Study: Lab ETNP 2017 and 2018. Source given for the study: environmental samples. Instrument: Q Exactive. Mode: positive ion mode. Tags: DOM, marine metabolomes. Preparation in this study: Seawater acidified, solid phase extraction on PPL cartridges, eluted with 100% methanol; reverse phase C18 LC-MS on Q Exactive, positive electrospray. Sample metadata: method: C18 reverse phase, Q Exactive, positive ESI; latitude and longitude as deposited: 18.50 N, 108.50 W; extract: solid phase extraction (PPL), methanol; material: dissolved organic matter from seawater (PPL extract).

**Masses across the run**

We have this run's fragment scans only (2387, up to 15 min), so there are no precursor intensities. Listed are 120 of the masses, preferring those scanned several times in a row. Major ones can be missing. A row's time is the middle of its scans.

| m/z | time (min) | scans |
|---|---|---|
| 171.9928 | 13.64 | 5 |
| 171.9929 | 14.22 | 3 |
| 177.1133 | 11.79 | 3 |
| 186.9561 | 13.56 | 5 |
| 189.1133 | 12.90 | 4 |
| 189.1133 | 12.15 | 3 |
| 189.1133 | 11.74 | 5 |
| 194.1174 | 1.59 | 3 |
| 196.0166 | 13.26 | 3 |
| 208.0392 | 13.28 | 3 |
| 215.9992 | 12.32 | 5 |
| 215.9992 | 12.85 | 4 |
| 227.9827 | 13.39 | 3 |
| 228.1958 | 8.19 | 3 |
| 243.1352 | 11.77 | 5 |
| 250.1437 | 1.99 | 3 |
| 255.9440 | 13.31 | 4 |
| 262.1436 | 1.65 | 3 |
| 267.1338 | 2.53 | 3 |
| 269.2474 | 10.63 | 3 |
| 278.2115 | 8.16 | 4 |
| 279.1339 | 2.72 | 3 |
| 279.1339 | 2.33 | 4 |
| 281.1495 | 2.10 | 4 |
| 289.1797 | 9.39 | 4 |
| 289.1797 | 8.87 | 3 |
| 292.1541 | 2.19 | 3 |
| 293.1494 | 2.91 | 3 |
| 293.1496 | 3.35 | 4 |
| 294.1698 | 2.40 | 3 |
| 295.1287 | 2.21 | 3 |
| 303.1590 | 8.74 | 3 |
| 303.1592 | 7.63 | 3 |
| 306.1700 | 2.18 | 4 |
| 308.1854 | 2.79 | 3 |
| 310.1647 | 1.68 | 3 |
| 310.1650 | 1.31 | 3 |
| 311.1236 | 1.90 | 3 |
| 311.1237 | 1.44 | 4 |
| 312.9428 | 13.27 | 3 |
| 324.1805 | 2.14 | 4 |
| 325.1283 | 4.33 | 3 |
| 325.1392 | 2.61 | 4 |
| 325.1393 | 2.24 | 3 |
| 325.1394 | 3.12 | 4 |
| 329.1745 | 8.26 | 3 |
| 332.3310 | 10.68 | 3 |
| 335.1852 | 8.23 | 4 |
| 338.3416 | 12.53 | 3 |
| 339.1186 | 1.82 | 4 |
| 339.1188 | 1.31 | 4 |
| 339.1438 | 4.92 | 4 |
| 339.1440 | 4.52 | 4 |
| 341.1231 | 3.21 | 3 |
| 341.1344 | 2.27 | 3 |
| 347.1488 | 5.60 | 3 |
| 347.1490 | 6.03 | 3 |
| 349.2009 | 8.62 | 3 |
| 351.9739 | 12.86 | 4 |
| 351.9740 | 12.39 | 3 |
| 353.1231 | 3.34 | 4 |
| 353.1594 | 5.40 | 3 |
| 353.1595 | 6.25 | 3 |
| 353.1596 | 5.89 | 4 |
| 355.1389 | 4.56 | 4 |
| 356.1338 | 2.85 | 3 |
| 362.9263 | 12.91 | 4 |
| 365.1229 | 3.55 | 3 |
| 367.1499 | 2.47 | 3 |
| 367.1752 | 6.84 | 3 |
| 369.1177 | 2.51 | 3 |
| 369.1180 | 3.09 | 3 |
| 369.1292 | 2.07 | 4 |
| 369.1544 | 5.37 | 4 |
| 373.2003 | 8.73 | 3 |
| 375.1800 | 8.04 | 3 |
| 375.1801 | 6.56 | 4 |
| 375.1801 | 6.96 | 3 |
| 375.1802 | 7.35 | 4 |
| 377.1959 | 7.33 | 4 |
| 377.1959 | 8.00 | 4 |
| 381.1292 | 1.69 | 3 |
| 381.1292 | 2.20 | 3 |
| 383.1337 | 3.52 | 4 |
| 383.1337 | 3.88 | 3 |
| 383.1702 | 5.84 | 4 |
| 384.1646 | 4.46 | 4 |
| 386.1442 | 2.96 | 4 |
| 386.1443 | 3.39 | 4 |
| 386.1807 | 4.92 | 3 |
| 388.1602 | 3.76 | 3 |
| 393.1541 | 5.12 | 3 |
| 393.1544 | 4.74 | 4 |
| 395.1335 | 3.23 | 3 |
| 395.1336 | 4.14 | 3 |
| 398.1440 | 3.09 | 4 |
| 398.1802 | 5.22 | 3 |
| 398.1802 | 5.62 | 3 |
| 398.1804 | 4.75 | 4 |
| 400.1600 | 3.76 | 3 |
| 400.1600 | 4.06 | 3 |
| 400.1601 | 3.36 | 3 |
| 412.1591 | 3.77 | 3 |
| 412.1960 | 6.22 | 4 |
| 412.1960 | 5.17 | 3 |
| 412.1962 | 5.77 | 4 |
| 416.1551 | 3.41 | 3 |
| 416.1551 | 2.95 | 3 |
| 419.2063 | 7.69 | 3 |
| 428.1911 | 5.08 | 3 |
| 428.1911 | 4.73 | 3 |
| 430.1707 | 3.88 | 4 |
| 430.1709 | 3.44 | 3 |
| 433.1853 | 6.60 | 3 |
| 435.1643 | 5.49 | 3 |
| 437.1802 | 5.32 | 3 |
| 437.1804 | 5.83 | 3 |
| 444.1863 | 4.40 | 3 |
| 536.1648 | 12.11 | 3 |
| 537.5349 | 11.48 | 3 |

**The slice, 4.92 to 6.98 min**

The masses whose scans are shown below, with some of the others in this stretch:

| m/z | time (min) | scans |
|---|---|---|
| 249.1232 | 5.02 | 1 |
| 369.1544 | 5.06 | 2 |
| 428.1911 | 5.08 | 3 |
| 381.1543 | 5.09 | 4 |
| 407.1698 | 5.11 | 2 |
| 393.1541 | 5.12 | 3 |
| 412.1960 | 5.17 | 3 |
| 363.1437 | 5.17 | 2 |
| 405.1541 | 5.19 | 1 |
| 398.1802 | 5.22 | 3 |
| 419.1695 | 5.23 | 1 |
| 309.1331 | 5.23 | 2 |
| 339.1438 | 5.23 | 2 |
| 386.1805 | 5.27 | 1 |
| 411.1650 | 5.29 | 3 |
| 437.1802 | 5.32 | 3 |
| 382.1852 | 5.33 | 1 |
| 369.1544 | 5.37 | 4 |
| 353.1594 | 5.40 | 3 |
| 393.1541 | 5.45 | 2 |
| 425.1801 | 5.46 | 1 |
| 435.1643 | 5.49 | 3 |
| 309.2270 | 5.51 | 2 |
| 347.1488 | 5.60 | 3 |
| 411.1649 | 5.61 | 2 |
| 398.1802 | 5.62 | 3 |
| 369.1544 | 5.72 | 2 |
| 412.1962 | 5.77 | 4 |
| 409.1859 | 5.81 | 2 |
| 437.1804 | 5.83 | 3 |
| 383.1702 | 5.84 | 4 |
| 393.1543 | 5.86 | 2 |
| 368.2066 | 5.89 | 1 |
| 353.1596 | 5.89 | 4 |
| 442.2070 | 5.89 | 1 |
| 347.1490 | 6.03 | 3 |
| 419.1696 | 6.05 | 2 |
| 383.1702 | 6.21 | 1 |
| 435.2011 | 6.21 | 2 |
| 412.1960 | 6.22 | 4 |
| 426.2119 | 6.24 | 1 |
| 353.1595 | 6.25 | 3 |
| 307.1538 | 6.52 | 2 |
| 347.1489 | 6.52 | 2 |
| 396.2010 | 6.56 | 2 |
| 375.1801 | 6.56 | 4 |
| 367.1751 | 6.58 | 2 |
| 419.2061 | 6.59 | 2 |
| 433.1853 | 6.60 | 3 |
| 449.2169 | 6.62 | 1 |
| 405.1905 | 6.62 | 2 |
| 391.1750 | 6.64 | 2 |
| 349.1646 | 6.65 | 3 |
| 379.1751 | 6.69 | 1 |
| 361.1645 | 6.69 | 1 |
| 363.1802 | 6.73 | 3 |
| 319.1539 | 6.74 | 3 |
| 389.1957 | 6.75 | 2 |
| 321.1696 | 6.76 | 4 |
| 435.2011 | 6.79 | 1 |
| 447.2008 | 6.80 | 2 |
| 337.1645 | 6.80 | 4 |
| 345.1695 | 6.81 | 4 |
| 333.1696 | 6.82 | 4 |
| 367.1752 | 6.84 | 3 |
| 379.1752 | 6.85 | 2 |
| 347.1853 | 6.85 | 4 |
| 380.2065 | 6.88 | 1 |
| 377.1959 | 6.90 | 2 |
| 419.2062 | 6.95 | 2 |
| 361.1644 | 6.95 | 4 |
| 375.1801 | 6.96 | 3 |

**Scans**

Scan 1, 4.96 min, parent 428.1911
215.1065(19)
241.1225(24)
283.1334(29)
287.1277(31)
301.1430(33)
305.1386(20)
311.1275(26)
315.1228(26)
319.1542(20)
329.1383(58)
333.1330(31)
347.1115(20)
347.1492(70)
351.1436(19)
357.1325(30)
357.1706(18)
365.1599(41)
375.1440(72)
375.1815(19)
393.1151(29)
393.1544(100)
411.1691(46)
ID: C20H30NO9+; most likely C20H26O9 as [M+NH4]+. No structure assigned. (p = 0.97).
Peak formulas, by exact mass: 215.1065 = C14H15O2+; 283.1334 = C18H19O3+; 287.1277 = C17H19O4+; 301.1430 = C18H21O4+; 305.1386 = C17H21O5+; 311.1275 = C19H19O4+; 315.1228 = C18H19O5+; 319.1542 = C18H23O5+; 329.1383 = C19H21O5+; 333.1330 = C18H21O6+; 347.1115 = C18H19O7+; 347.1492 = C19H23O6+; 351.1436 = C18H23O7+ (C2H7NO2 lost); 357.1325 = C20H21O6+; 365.1599 = C19H25O7+ (CH5NO2 lost); 375.1440 = C20H23O7+ (2 H2O + NH3 lost); 393.1544 = C20H25O8+ (H2O + NH3 lost)

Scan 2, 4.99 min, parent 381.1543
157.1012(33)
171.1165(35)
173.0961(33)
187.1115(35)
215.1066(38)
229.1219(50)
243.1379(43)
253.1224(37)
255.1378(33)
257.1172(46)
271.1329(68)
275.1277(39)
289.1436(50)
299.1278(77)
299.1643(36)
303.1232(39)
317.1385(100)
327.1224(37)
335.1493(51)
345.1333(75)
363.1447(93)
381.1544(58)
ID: C19H25O8+; most likely C19H24O8 as [M+H]+. No structure assigned. (p = 0.97).
Peak formulas, by exact mass: 157.1012 = C12H13+; 171.1165 = C13H15+; 173.0961 = C12H13O+; 187.1115 = C13H15O+; 215.1066 = C14H15O2+; 229.1219 = C15H17O2+; 243.1379 = C16H19O2+; 253.1224 = C17H17O2+; 255.1378 = C17H19O2+; 257.1172 = C16H17O3+; 271.1329 = C17H19O3+; 275.1277 = C16H19O4+; 289.1436 = C17H21O4+ (C2H4O4 lost); 299.1278 = C18H19O4+; 303.1232 = C17H19O5+ (C2H6O3 lost); 317.1385 = C18H21O5+ (CH2O2 + H2O lost); 327.1224 = C19H19O5+ (3 H2O lost); 335.1493 = C18H23O6+ (CH2O2 lost); 345.1333 = C19H21O6+ (2 H2O lost); 363.1447 = C19H23O7+ (H2O lost); 381.1544 = precursor

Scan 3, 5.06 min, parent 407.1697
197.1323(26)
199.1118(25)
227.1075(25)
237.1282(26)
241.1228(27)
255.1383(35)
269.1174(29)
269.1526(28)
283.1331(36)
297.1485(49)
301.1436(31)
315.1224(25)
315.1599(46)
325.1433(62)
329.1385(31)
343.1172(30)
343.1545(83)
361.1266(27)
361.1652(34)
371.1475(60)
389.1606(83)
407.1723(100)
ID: C21H27O8+; most likely C21H26O8 as [M+H]+. No structure assigned. (p = 0.86).
Peak formulas, by exact mass: 197.1323 = C15H17+; 199.1118 = C14H15O+; 227.1075 = C15H15O2+; 237.1282 = C17H17O+; 241.1228 = C16H17O2+; 255.1383 = C17H19O2+; 269.1174 = C17H17O3+; 269.1526 = C18H21O2+; 283.1331 = C18H19O3+; 297.1485 = C19H21O3+; 301.1436 = C18H21O4+; 315.1224 = C18H19O5+ (C3H8O3 lost); 315.1599 = C19H23O4+ (C2H4O4 lost); 325.1433 = C20H21O4+; 329.1385 = C19H21O5+ (C2H6O3 lost); 343.1172 = C19H19O6+; 343.1545 = C20H23O5+ (CH2O2 + H2O lost); 361.1652 = C20H25O6+ (CH2O2 lost); 389.1606 = C21H25O7+ (H2O lost); 407.1723 = precursor

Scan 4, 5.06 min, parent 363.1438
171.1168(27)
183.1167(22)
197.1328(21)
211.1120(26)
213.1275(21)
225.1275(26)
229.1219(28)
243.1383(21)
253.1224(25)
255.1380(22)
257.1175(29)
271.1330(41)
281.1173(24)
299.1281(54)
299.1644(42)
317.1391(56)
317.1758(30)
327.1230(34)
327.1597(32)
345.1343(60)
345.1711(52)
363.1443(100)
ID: Ion formula C19H23O7+; adduct and structure open. May be an in-source fragment. (p = 0.99).
Peak formulas, by exact mass: 171.1168 = C13H15+; 183.1167 = C14H15+; 197.1328 = C15H17+; 211.1120 = C15H15O+; 213.1275 = C15H17O+; 225.1275 = C16H17O+; 229.1219 = C15H17O2+; 243.1383 = C16H19O2+; 253.1224 = C17H17O2+; 255.1380 = C17H19O2+; 257.1175 = C16H17O3+; 271.1330 = C17H19O3+ (C2H4O4 lost); 281.1173 = C18H17O3+; 299.1281 = C18H19O4+ (CH2O2 + H2O lost); 317.1391 = C18H21O5+ (CH2O2 lost); 327.1230 = C19H19O5+ (2 H2O lost); 345.1343 = C19H21O6+ (H2O lost); 363.1443 = precursor

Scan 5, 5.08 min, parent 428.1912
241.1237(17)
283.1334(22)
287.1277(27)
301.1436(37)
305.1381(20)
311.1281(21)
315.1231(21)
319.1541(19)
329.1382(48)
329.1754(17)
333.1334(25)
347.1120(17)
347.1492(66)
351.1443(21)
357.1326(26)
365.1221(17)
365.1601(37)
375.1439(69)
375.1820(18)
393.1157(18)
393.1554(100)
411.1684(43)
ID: C20H30NO9+; most likely C20H26O9 as [M+NH4]+. No structure assigned. (p = 0.96).
Peak formulas, by exact mass: 283.1334 = C18H19O3+; 287.1277 = C17H19O4+; 301.1436 = C18H21O4+; 305.1381 = C17H21O5+; 311.1281 = C19H19O4+; 315.1231 = C18H19O5+; 319.1541 = C18H23O5+; 329.1382 = C19H21O5+; 333.1334 = C18H21O6+; 347.1120 = C18H19O7+; 347.1492 = C19H23O6+; 351.1443 = C18H23O7+ (C2H7NO2 lost); 357.1326 = C20H21O6+; 365.1221 = C18H21O8+; 365.1601 = C19H25O7+ (CH5NO2 lost); 375.1439 = C20H23O7+ (2 H2O + NH3 lost); 393.1554 = C20H25O8+ (H2O + NH3 lost)

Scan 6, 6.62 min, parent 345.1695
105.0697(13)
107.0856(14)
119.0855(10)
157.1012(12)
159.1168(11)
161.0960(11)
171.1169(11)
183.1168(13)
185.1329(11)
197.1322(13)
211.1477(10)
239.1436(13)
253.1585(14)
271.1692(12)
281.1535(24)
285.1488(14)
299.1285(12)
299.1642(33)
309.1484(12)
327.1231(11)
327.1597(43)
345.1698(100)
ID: Ion formula C20H25O5+; adduct and structure open. (p = 1.00).
Peak formulas, by exact mass: 105.0697 = C8H9+; 107.0856 = C8H11+; 119.0855 = C9H11+; 157.1012 = C12H13+; 159.1168 = C12H15+; 161.0960 = C11H13O+; 171.1169 = C13H15+; 183.1168 = C14H15+; 185.1329 = C14H17+; 197.1322 = C15H17+; 211.1477 = C16H19+; 239.1436 = C17H19O+; 253.1585 = C18H21O+ (C2H4O4 lost); 271.1692 = C18H23O2+ (C2H2O3 lost); 281.1535 = C19H21O2+ (CH2O2 + H2O lost); 285.1488 = C18H21O3+ (C2H4O2 lost); 299.1285 = C18H19O4+ (C2H6O lost); 299.1642 = C19H23O3+ (CH2O2 lost); 309.1484 = C20H21O3+ (2 H2O lost); 327.1597 = C20H23O4+ (H2O lost); 345.1698 = precursor

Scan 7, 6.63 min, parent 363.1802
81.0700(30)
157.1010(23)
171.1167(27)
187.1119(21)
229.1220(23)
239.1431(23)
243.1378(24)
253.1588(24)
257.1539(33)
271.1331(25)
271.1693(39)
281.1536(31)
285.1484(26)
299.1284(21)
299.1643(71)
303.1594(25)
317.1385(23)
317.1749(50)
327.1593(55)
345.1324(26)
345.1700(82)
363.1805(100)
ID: C20H27O6+; most likely C20H26O6 as [M+H]+. No structure assigned. (p = 0.92).
Peak formulas, by exact mass: 81.0700 = C6H9+; 157.1010 = C12H13+; 171.1167 = C13H15+; 187.1119 = C13H15O+; 229.1220 = C15H17O2+; 239.1431 = C17H19O+; 243.1378 = C16H19O2+; 253.1588 = C18H21O+; 257.1539 = C17H21O2+; 271.1331 = C17H19O3+ (C3H8O3 lost); 271.1693 = C18H23O2+ (C2H4O4 lost); 281.1536 = C19H21O2+; 285.1484 = C18H21O3+ (C2H6O3 lost); 299.1284 = C18H19O4+; 299.1643 = C19H23O3+ (CH2O2 + H2O lost); 303.1594 = C18H23O4+ (C2H4O2 lost); 317.1385 = C18H21O5+ (C2H6O lost); 317.1749 = C19H25O4+ (CH2O2 lost); 327.1593 = C20H23O4+ (2 H2O lost); 345.1700 = C20H25O5+ (H2O lost); 363.1805 = precursor

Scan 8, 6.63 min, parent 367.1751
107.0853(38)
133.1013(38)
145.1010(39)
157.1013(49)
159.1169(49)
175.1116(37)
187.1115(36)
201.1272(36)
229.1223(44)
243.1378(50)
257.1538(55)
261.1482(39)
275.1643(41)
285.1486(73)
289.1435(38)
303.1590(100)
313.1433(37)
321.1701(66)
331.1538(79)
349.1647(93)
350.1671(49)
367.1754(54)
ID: Ion formula C19H27O7+; adduct and structure open. (p = 1.00).
Peak formulas, by exact mass: 107.0853 = C8H11+; 133.1013 = C10H13+; 145.1010 = C11H13+; 157.1013 = C12H13+; 159.1169 = C12H15+; 175.1116 = C12H15O+; 187.1115 = C13H15O+; 201.1272 = C14H17O+; 229.1223 = C15H17O2+; 243.1378 = C16H19O2+; 257.1538 = C17H21O2+; 261.1482 = C16H21O3+; 275.1643 = C17H23O3+ (C2H4O4 lost); 285.1486 = C18H21O3+; 289.1435 = C17H21O4+ (C2H6O3 lost); 303.1590 = C18H23O4+ (CH2O2 + H2O lost); 313.1433 = C19H21O4+ (3 H2O lost); 321.1701 = C18H25O5+ (CH2O2 lost); 331.1538 = C19H23O5+ (2 H2O lost); 349.1647 = C19H25O6+ (H2O lost); 367.1754 = precursor

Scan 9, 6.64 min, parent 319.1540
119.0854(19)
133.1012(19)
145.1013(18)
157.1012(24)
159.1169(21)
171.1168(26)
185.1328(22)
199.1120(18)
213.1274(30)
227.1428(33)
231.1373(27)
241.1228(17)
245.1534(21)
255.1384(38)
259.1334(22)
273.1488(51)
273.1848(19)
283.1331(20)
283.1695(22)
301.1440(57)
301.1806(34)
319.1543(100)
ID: Ion formula C18H23O5+; adduct and structure open. (p = 1.00).
Peak formulas, by exact mass: 119.0854 = C9H11+; 133.1012 = C10H13+; 145.1013 = C11H13+; 157.1012 = C12H13+; 159.1169 = C12H15+; 171.1168 = C13H15+; 185.1328 = C14H17+; 199.1120 = C14H15O+; 213.1274 = C15H17O+; 227.1428 = C16H19O+ (C2H4O4 lost); 231.1373 = C15H19O2+ (C3H4O3 lost); 241.1228 = C16H17O2+ (C2H6O3 lost); 245.1534 = C16H21O2+ (C2H2O3 lost); 255.1384 = C17H19O2+ (CH2O2 + H2O lost); 259.1334 = C16H19O3+ (C2H4O2 lost); 273.1488 = C17H21O3+ (CH2O2 lost); 283.1331 = C18H19O3+ (2 H2O lost); 301.1440 = C18H21O4+ (H2O lost); 319.1543 = precursor

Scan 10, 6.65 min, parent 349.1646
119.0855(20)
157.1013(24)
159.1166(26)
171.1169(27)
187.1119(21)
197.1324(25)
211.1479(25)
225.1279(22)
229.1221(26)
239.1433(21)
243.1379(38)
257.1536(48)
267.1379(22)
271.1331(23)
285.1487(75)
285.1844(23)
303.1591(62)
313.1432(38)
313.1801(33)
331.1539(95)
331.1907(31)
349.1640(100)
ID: Ion formula C19H25O6+; adduct and structure open. (p = 1.00).
Peak formulas, by exact mass: 119.0855 = C9H11+; 157.1013 = C12H13+; 159.1166 = C12H15+; 171.1169 = C13H15+; 187.1119 = C13H15O+; 197.1324 = C15H17+; 211.1479 = C16H19+; 225.1279 = C16H17O+; 229.1221 = C15H17O2+; 239.1433 = C17H19O+; 243.1379 = C16H19O2+; 257.1536 = C17H21O2+ (C2H4O4 lost); 267.1379 = C18H19O2+; 271.1331 = C17H19O3+ (C2H6O3 lost); 285.1487 = C18H21O3+ (CH2O2 + H2O lost); 303.1591 = C18H23O4+ (CH2O2 lost); 313.1432 = C19H21O4+ (2 H2O lost); 331.1539 = C19H23O5+ (H2O lost); 349.1640 = precursor

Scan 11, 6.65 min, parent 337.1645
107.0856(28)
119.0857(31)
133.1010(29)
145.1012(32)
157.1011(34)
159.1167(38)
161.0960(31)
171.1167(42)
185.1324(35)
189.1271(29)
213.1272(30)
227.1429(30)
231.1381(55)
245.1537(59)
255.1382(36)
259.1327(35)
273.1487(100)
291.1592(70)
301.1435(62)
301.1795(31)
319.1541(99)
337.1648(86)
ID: C18H25O6+; most likely C18H24O6 as [M+H]+. No structure assigned. (p = 0.98).
Peak formulas, by exact mass: 107.0856 = C8H11+; 119.0857 = C9H11+; 133.1010 = C10H13+; 145.1012 = C11H13+; 157.1011 = C12H13+; 159.1167 = C12H15+; 161.0960 = C11H13O+; 171.1167 = C13H15+; 185.1324 = C14H17+; 189.1271 = C13H17O+; 213.1272 = C15H17O+; 227.1429 = C16H19O+; 231.1381 = C15H19O2+; 245.1537 = C16H21O2+ (C2H4O4 lost); 255.1382 = C17H19O2+; 259.1327 = C16H19O3+ (C2H6O3 lost); 273.1487 = C17H21O3+ (CH2O2 + H2O lost); 291.1592 = C17H23O4+ (CH2O2 lost); 301.1435 = C18H21O4+ (2 H2O lost); 319.1541 = C18H23O5+ (H2O lost); 337.1648 = precursor

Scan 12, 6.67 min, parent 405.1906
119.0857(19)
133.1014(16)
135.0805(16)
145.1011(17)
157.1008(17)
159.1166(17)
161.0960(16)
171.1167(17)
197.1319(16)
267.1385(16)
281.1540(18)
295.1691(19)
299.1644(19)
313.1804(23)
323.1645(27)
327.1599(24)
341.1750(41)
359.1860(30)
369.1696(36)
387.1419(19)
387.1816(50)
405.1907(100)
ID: C22H29O7+; most likely C22H28O7 as [M+H]+. No structure assigned. (p = 0.83).
Peak formulas, by exact mass: 119.0857 = C9H11+; 133.1014 = C10H13+; 135.0805 = C9H11O+; 145.1011 = C11H13+; 157.1008 = C12H13+; 159.1166 = C12H15+; 161.0960 = C11H13O+; 171.1167 = C13H15+; 197.1319 = C15H17+; 267.1385 = C18H19O2+; 281.1540 = C19H21O2+; 295.1691 = C20H23O2+; 299.1644 = C19H23O3+; 313.1804 = C20H25O3+ (C2H4O4 lost); 323.1645 = C21H23O3+; 327.1599 = C20H23O4+ (C2H6O3 lost); 341.1750 = C21H25O4+ (CH2O2 + H2O lost); 359.1860 = C21H27O5+ (CH2O2 lost); 369.1696 = C22H25O5+ (2 H2O lost); 387.1816 = C22H27O6+ (H2O lost); 405.1907 = precursor

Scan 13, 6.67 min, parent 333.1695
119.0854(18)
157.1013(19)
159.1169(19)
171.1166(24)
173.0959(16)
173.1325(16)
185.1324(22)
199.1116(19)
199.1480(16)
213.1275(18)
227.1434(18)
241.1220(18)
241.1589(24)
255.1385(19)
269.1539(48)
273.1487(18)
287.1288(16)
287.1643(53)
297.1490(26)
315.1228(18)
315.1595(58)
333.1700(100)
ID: Ion formula C19H25O5+; adduct and structure open. (p = 1.00).
Peak formulas, by exact mass: 119.0854 = C9H11+; 157.1013 = C12H13+; 159.1169 = C12H15+; 171.1166 = C13H15+; 173.0959 = C12H13O+; 173.1325 = C13H17+; 185.1324 = C14H17+; 199.1116 = C14H15O+; 199.1480 = C15H19+; 213.1275 = C15H17O+; 227.1434 = C16H19O+; 241.1220 = C16H17O2+ (C3H8O3 lost); 241.1589 = C17H21O+ (C2H4O4 lost); 255.1385 = C17H19O2+ (C2H6O3 lost); 269.1539 = C18H21O2+ (CH2O2 + H2O lost); 273.1487 = C17H21O3+ (C2H4O2 lost); 287.1643 = C18H23O3+ (CH2O2 lost); 297.1490 = C19H21O3+ (2 H2O lost); 315.1595 = C19H23O4+ (H2O lost); 333.1700 = precursor

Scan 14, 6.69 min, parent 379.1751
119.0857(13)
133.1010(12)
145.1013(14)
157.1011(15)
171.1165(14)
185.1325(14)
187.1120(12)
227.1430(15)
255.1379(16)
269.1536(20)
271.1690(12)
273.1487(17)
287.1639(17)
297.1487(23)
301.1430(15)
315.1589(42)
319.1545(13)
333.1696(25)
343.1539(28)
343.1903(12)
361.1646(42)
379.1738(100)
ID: C20H27O7+; most likely C20H26O7 as [M+H]+. No structure assigned. (p = 0.92).
Peak formulas, by exact mass: 119.0857 = C9H11+; 133.1010 = C10H13+; 145.1013 = C11H13+; 157.1011 = C12H13+; 171.1165 = C13H15+; 185.1325 = C14H17+; 187.1120 = C13H15O+; 227.1430 = C16H19O+; 255.1379 = C17H19O2+; 269.1536 = C18H21O2+; 271.1690 = C18H23O2+; 273.1487 = C17H21O3+; 287.1639 = C18H23O3+ (C2H4O4 lost); 297.1487 = C19H21O3+; 301.1430 = C18H21O4+ (C2H6O3 lost); 315.1589 = C19H23O4+ (CH2O2 + H2O lost); 319.1545 = C18H23O5+ (C2H4O2 lost); 333.1696 = C19H25O5+ (CH2O2 lost); 343.1539 = C20H23O5+ (2 H2O lost); 361.1646 = C20H25O6+ (H2O lost); 379.1738 = precursor

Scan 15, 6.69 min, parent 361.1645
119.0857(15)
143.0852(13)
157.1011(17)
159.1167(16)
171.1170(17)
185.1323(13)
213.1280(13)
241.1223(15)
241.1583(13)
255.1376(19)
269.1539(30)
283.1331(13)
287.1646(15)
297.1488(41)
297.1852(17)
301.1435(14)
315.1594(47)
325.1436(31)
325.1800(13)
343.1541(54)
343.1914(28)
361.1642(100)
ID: Ion formula C20H25O6+; adduct and structure open. (p = 1.00).
Peak formulas, by exact mass: 119.0857 = C9H11+; 143.0852 = C11H11+; 157.1011 = C12H13+; 159.1167 = C12H15+; 171.1170 = C13H15+; 185.1323 = C14H17+; 213.1280 = C15H17O+; 241.1223 = C16H17O2+; 241.1583 = C17H21O+; 255.1376 = C17H19O2+; 269.1539 = C18H21O2+ (C2H4O4 lost); 283.1331 = C18H19O3+ (C2H6O3 lost); 287.1646 = C18H23O3+ (C2H2O3 lost); 297.1488 = C19H21O3+ (CH2O2 + H2O lost); 301.1435 = C18H21O4+ (C2H4O2 lost); 315.1594 = C19H23O4+ (CH2O2 lost); 325.1436 = C20H21O4+ (2 H2O lost); 343.1541 = C20H23O5+ (H2O lost); 361.1642 = precursor

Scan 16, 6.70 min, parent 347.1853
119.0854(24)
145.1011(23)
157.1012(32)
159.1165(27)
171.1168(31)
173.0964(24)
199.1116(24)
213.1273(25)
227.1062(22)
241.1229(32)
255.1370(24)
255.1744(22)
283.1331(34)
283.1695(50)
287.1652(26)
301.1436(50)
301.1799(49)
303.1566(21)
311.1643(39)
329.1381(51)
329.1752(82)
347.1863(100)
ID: Ion formula C20H27O5+; adduct and structure open. (p = 1.00).
Peak formulas, by exact mass: 119.0854 = C9H11+; 145.1011 = C11H13+; 157.1012 = C12H13+; 159.1165 = C12H15+; 171.1168 = C13H15+; 173.0964 = C12H13O+; 199.1116 = C14H15O+; 213.1273 = C15H17O+; 227.1062 = C15H15O2+; 241.1229 = C16H17O2+; 255.1370 = C17H19O2+ (C3H8O3 lost); 255.1744 = C18H23O+ (C2H4O4 lost); 283.1331 = C18H19O3+; 283.1695 = C19H23O2+ (CH2O2 + H2O lost); 287.1652 = C18H23O3+ (C2H4O2 lost); 301.1436 = C18H21O4+ (C2H6O lost); 301.1799 = C19H25O3+ (CH2O2 lost); 311.1643 = C20H23O3+ (2 H2O lost); 329.1752 = C20H25O4+ (H2O lost); 347.1863 = precursor

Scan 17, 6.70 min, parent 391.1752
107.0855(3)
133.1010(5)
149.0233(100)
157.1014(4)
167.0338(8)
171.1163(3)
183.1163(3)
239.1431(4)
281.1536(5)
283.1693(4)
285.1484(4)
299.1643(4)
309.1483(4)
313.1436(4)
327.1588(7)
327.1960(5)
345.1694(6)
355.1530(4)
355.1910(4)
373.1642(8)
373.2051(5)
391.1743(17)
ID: Ion formula C21H27O7+; adduct and structure open. (p = 0.99).
Peak formulas, by exact mass: 133.1010 = C10H13+; 149.0233 = C8H5O3+; 167.0338 = C8H7O4+; 281.1536 = C19H21O2+; 309.1483 = C20H21O3+; 327.1588 = C20H23O4+ (CH2O2 + H2O lost); 345.1694 = C20H25O5+ (CH2O2 lost); 355.1530 = C21H23O5+ (2 H2O lost); 373.1642 = C21H25O6+ (H2O lost); 391.1743 = precursor

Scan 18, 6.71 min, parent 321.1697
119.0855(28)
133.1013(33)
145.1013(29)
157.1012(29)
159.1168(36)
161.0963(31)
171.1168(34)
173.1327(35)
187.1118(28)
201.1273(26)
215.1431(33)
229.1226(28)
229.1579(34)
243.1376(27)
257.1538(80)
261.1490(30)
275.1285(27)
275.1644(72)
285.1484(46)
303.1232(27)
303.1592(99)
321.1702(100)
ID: Ion formula C18H25O5+; adduct and structure open. (p = 1.00).
Peak formulas, by exact mass: 119.0855 = C9H11+; 133.1013 = C10H13+; 145.1013 = C11H13+; 157.1012 = C12H13+; 159.1168 = C12H15+; 161.0963 = C11H13O+; 171.1168 = C13H15+; 173.1327 = C13H17+; 187.1118 = C13H15O+; 201.1273 = C14H17O+; 215.1431 = C15H19O+; 229.1226 = C15H17O2+ (C3H8O3 lost); 229.1579 = C16H21O+ (C2H4O4 lost); 243.1376 = C16H19O2+ (C2H6O3 lost); 257.1538 = C17H21O2+ (CH2O2 + H2O lost); 261.1490 = C16H21O3+ (C2H4O2 lost); 275.1285 = C16H19O4+ (C2H6O lost); 275.1644 = C17H23O3+ (CH2O2 lost); 285.1484 = C18H21O3+ (2 H2O lost); 303.1592 = C18H23O4+ (H2O lost); 321.1702 = precursor

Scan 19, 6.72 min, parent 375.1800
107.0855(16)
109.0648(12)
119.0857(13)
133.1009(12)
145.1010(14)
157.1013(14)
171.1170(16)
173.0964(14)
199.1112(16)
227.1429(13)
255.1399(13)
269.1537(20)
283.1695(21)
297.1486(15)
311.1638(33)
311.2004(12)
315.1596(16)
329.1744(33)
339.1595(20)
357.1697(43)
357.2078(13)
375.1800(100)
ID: Ion formula C21H27O6+; adduct and structure open. (p = 1.00).
Peak formulas, by exact mass: 107.0855 = C8H11+; 109.0648 = C7H9O+; 119.0857 = C9H11+; 133.1009 = C10H13+; 145.1010 = C11H13+; 157.1013 = C12H13+; 171.1170 = C13H15+; 173.0964 = C12H13O+; 199.1112 = C14H15O+; 227.1429 = C16H19O+; 269.1537 = C18H21O2+; 283.1695 = C19H23O2+ (C2H4O4 lost); 297.1486 = C19H21O3+ (C2H6O3 lost); 311.1638 = C20H23O3+ (CH2O2 + H2O lost); 315.1596 = C19H23O4+ (C2H4O2 lost); 329.1744 = C20H25O4+ (CH2O2 lost); 339.1595 = C21H23O4+ (2 H2O lost); 357.1697 = C21H25O5+ (H2O lost); 375.1800 = precursor

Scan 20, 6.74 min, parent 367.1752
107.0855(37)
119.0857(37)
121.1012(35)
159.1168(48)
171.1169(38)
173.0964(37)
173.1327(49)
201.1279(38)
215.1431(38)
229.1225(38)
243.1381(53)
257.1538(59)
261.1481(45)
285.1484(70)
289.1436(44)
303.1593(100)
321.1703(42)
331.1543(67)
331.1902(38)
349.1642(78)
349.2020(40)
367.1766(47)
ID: Ion formula C19H27O7+; adduct and structure open. (p = 1.00).
Peak formulas, by exact mass: 107.0855 = C8H11+; 119.0857 = C9H11+; 121.1012 = C9H13+; 159.1168 = C12H15+; 171.1169 = C13H15+; 173.0964 = C12H13O+; 173.1327 = C13H17+; 201.1279 = C14H17O+; 215.1431 = C15H19O+; 229.1225 = C15H17O2+; 243.1381 = C16H19O2+; 257.1538 = C17H21O2+; 261.1481 = C16H21O3+; 285.1484 = C18H21O3+; 289.1436 = C17H21O4+ (C2H6O3 lost); 303.1593 = C18H23O4+ (CH2O2 + H2O lost); 321.1703 = C18H25O5+ (CH2O2 lost); 331.1543 = C19H23O5+ (2 H2O lost); 349.1642 = C19H25O6+ (H2O lost); 367.1766 = precursor

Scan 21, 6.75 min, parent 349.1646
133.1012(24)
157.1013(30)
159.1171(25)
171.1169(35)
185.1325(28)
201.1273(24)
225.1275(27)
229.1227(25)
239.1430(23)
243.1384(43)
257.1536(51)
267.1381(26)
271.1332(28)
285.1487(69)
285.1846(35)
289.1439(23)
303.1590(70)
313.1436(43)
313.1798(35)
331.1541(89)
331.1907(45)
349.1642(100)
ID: Ion formula C19H25O6+; adduct and structure open. (p = 1.00).
Peak formulas, by exact mass: 133.1012 = C10H13+; 157.1013 = C12H13+; 159.1171 = C12H15+; 171.1169 = C13H15+; 185.1325 = C14H17+; 201.1273 = C14H17O+; 225.1275 = C16H17O+; 229.1227 = C15H17O2+; 239.1430 = C17H19O+; 243.1384 = C16H19O2+; 257.1536 = C17H21O2+ (C2H4O4 lost); 267.1381 = C18H19O2+; 271.1332 = C17H19O3+ (C2H6O3 lost); 285.1487 = C18H21O3+ (CH2O2 + H2O lost); 289.1439 = C17H21O4+ (C2H4O2 lost); 303.1590 = C18H23O4+ (CH2O2 lost); 313.1436 = C19H21O4+ (2 H2O lost); 331.1541 = C19H23O5+ (H2O lost); 349.1642 = precursor

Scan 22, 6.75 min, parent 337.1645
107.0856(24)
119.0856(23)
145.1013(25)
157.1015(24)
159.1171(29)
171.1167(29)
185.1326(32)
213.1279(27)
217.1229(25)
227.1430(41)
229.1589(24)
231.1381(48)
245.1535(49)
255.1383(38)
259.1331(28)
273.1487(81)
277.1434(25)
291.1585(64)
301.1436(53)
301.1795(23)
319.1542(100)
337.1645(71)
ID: C18H25O6+; most likely C18H24O6 as [M+H]+. No structure assigned. (p = 0.99).
Peak formulas, by exact mass: 107.0856 = C8H11+; 119.0856 = C9H11+; 145.1013 = C11H13+; 157.1015 = C12H13+; 159.1171 = C12H15+; 171.1167 = C13H15+; 185.1326 = C14H17+; 213.1279 = C15H17O+; 217.1229 = C14H17O2+; 227.1430 = C16H19O+; 229.1589 = C16H21O+; 231.1381 = C15H19O2+; 245.1535 = C16H21O2+ (C2H4O4 lost); 255.1383 = C17H19O2+; 259.1331 = C16H19O3+ (C2H6O3 lost); 273.1487 = C17H21O3+ (CH2O2 + H2O lost); 277.1434 = C16H21O4+ (C2H4O2 lost); 291.1585 = C17H23O4+ (CH2O2 lost); 301.1436 = C18H21O4+ (2 H2O lost); 319.1542 = C18H23O5+ (H2O lost); 337.1645 = precursor

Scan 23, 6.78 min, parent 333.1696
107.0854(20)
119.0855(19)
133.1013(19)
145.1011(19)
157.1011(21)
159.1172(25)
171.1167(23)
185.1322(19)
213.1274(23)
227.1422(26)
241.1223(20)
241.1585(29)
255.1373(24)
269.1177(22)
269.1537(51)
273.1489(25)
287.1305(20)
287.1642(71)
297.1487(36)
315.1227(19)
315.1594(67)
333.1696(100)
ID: Ion formula C19H25O5+; adduct and structure open. (p = 1.00).
Peak formulas, by exact mass: 107.0854 = C8H11+; 119.0855 = C9H11+; 133.1013 = C10H13+; 145.1011 = C11H13+; 157.1011 = C12H13+; 159.1172 = C12H15+; 171.1167 = C13H15+; 185.1322 = C14H17+; 213.1274 = C15H17O+; 227.1422 = C16H19O+; 241.1223 = C16H17O2+ (C3H8O3 lost); 241.1585 = C17H21O+ (C2H4O4 lost); 255.1373 = C17H19O2+ (C2H6O3 lost); 269.1177 = C17H17O3+; 269.1537 = C18H21O2+ (CH2O2 + H2O lost); 273.1489 = C17H21O3+ (C2H4O2 lost); 287.1642 = C18H23O3+ (CH2O2 lost); 297.1487 = C19H21O3+ (2 H2O lost); 315.1594 = C19H23O4+ (H2O lost); 333.1696 = precursor

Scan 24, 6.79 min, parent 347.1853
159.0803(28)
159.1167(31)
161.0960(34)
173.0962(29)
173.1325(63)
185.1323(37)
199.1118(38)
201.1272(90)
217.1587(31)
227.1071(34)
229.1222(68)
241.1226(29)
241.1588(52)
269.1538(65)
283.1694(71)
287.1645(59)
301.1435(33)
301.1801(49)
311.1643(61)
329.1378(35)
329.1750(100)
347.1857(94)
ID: Ion formula C20H27O5+; adduct and structure open. (p = 1.00).
Peak formulas, by exact mass: 159.0803 = C11H11O+; 159.1167 = C12H15+; 161.0960 = C11H13O+; 173.0962 = C12H13O+; 173.1325 = C13H17+; 185.1323 = C14H17+; 199.1118 = C14H15O+; 201.1272 = C14H17O+; 217.1587 = C15H21O+; 227.1071 = C15H15O2+; 229.1222 = C15H17O2+; 241.1226 = C16H17O2+; 241.1588 = C17H21O+; 269.1538 = C18H21O2+ (C2H6O3 lost); 283.1694 = C19H23O2+ (CH2O2 + H2O lost); 287.1645 = C18H23O3+ (C2H4O2 lost); 301.1435 = C18H21O4+ (C2H6O lost); 301.1801 = C19H25O3+ (CH2O2 lost); 311.1643 = C20H23O3+ (2 H2O lost); 329.1750 = C20H25O4+ (H2O lost); 347.1857 = precursor

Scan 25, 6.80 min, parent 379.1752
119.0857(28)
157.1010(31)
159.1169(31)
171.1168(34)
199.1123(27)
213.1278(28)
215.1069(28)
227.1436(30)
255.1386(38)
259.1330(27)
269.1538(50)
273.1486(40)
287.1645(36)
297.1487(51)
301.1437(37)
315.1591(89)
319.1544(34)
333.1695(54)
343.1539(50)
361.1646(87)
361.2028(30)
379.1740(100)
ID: C20H27O7+; most likely C20H26O7 as [M+H]+. No structure assigned. (p = 0.91).
Peak formulas, by exact mass: 119.0857 = C9H11+; 157.1010 = C12H13+; 159.1169 = C12H15+; 171.1168 = C13H15+; 199.1123 = C14H15O+; 213.1278 = C15H17O+; 215.1069 = C14H15O2+; 227.1436 = C16H19O+; 255.1386 = C17H19O2+; 259.1330 = C16H19O3+; 269.1538 = C18H21O2+; 273.1486 = C17H21O3+; 287.1645 = C18H23O3+ (C2H4O4 lost); 297.1487 = C19H21O3+; 301.1437 = C18H21O4+ (C2H6O3 lost); 315.1591 = C19H23O4+ (CH2O2 + H2O lost); 319.1544 = C18H23O5+ (C2H4O2 lost); 333.1695 = C19H25O5+ (CH2O2 lost); 343.1539 = C20H23O5+ (2 H2O lost); 361.1646 = C20H25O6+ (H2O lost); 379.1740 = precursor

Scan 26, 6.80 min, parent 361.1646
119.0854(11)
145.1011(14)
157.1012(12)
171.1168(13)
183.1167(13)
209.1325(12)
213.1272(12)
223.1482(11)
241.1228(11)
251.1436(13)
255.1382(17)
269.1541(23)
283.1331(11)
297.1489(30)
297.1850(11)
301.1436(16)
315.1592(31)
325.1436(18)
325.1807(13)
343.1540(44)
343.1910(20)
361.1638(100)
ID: Ion formula C20H25O6+; adduct and structure open. (p = 1.00).
Peak formulas, by exact mass: 119.0854 = C9H11+; 145.1011 = C11H13+; 157.1012 = C12H13+; 171.1168 = C13H15+; 183.1167 = C14H15+; 209.1325 = C16H17+; 213.1272 = C15H17O+; 223.1482 = C17H19+; 241.1228 = C16H17O2+; 251.1436 = C18H19O+; 255.1382 = C17H19O2+; 269.1541 = C18H21O2+ (C2H4O4 lost); 283.1331 = C18H19O3+ (C2H6O3 lost); 297.1489 = C19H21O3+ (CH2O2 + H2O lost); 301.1436 = C18H21O4+ (C2H4O2 lost); 315.1592 = C19H23O4+ (CH2O2 lost); 325.1436 = C20H21O4+ (2 H2O lost); 343.1540 = C20H23O5+ (H2O lost); 361.1638 = precursor

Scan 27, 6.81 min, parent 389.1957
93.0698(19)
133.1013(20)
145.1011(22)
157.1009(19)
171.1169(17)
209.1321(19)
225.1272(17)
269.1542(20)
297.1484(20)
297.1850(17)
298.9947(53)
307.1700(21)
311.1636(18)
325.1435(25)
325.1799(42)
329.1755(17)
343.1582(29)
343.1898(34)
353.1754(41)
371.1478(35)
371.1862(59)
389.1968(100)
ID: Ion formula C22H29O6+; adduct and structure open. (p = 1.00).
Peak formulas, by exact mass: 93.0698 = C7H9+; 133.1013 = C10H13+; 145.1011 = C11H13+; 157.1009 = C12H13+; 171.1169 = C13H15+; 209.1321 = C16H17+; 225.1272 = C16H17O+; 269.1542 = C18H21O2+; 297.1484 = C19H21O3+ (C3H8O3 lost); 297.1850 = C20H25O2+ (C2H4O4 lost); 307.1700 = C21H23O2+; 311.1636 = C20H23O3+ (C2H6O3 lost); 325.1435 = C20H21O4+; 325.1799 = C21H25O3+ (CH2O2 + H2O lost); 329.1755 = C20H25O4+ (C2H4O2 lost); 343.1898 = C21H27O4+ (CH2O2 lost); 353.1754 = C22H25O4+ (2 H2O lost); 371.1862 = C22H27O5+ (H2O lost); 389.1968 = precursor

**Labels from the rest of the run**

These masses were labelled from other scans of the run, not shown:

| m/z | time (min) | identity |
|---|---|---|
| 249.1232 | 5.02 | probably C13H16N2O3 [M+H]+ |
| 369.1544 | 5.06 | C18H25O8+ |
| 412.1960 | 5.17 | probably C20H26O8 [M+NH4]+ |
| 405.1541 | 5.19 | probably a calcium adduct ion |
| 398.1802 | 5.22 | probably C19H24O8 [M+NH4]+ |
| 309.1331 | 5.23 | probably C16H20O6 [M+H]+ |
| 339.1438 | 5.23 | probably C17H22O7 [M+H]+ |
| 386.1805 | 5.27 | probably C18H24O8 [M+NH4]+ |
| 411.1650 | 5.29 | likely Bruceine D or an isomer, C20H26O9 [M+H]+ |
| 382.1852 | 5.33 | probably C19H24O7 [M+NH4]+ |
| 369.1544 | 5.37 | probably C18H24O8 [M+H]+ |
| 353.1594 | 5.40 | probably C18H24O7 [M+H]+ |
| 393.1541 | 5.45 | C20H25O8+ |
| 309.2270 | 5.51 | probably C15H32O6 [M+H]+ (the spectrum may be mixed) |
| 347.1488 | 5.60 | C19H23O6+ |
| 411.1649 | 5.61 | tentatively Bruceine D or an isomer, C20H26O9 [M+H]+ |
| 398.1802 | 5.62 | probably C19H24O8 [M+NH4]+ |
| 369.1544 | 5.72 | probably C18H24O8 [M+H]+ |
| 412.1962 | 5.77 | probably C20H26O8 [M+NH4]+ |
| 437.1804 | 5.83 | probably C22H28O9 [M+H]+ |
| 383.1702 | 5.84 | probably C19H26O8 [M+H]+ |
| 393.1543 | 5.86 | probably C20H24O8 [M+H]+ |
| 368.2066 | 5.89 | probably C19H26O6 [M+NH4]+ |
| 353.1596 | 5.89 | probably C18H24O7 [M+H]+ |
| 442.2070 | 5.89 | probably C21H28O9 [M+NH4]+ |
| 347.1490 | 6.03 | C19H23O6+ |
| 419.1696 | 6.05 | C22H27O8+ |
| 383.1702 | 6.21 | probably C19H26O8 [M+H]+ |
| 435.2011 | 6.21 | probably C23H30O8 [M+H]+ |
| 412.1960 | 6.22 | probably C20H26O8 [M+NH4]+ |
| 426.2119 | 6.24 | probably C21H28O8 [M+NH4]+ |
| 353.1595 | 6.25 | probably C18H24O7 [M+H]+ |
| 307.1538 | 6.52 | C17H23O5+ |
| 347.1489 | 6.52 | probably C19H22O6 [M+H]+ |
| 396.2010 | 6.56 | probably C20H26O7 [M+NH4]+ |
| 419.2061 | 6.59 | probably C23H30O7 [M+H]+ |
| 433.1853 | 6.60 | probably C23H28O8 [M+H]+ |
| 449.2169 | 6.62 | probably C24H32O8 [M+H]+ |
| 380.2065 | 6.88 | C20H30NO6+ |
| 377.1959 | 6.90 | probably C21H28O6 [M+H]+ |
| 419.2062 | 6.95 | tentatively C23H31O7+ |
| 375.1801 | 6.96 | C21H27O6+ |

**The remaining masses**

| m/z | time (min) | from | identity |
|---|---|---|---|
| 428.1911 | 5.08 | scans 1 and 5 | probably C20H26O9 [M+NH4]+ |
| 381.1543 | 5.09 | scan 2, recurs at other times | probably C19H24O8 [M+H]+ (perhaps background, or a peak's tail) |
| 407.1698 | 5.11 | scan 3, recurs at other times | probably C21H26O8 [M+H]+ (perhaps background, or a peak's tail) |
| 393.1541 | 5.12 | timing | probably [M+H-H2O]+ of the molecule that gives 428.1911 (C20H26O9) |
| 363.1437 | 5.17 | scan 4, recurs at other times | C19H23O7+ (perhaps background, or a peak's tail) |
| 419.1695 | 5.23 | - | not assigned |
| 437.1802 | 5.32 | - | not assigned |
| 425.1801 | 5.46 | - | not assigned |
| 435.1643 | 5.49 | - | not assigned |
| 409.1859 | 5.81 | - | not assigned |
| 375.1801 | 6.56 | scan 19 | C21H27O6+ |
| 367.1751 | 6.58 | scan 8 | C19H27O7+ |
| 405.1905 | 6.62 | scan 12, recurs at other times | probably C22H28O7 [M+H]+ (perhaps background, or a peak's tail) |
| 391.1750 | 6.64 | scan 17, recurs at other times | C21H27O7+ (perhaps background, or a peak's tail) |
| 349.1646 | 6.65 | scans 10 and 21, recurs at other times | C19H25O6+ (perhaps background, or a peak's tail) |
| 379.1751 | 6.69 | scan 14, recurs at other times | probably C20H26O7 [M+H]+ (perhaps background, or a peak's tail) |
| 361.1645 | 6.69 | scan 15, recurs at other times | C20H25O6+ (perhaps background, or a peak's tail) |
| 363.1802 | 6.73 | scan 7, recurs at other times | probably C20H26O6 [M+H]+ (perhaps background, or a peak's tail) |
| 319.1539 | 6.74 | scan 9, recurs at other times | C18H23O5+ (perhaps background, or a peak's tail) |
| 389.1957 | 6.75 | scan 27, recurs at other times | C22H29O6+ (perhaps background, or a peak's tail) |
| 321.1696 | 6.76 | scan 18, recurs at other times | C18H25O5+ (perhaps background, or a peak's tail) |
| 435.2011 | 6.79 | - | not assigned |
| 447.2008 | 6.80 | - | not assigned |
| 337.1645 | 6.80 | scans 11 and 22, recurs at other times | probably C18H24O6 [M+H]+ (perhaps background, or a peak's tail) |
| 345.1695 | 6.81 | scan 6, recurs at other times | C20H25O5+ (perhaps background, or a peak's tail) |
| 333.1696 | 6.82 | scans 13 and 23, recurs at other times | C19H25O5+ (perhaps background, or a peak's tail) |
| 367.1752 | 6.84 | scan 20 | C19H27O7+ |
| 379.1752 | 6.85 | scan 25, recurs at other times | probably C20H26O7 [M+H]+ (perhaps background, or a peak's tail) |
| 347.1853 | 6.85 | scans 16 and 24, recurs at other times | C20H27O5+ (perhaps background, or a peak's tail) |
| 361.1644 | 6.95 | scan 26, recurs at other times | C20H25O6+ (perhaps background, or a peak's tail) |

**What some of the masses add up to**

- At 5.08 min, 2 masses probably come from one molecule, C20H26O9: 428.1911 [M+NH4]+ and 393.1541 [M+H-H2O]+.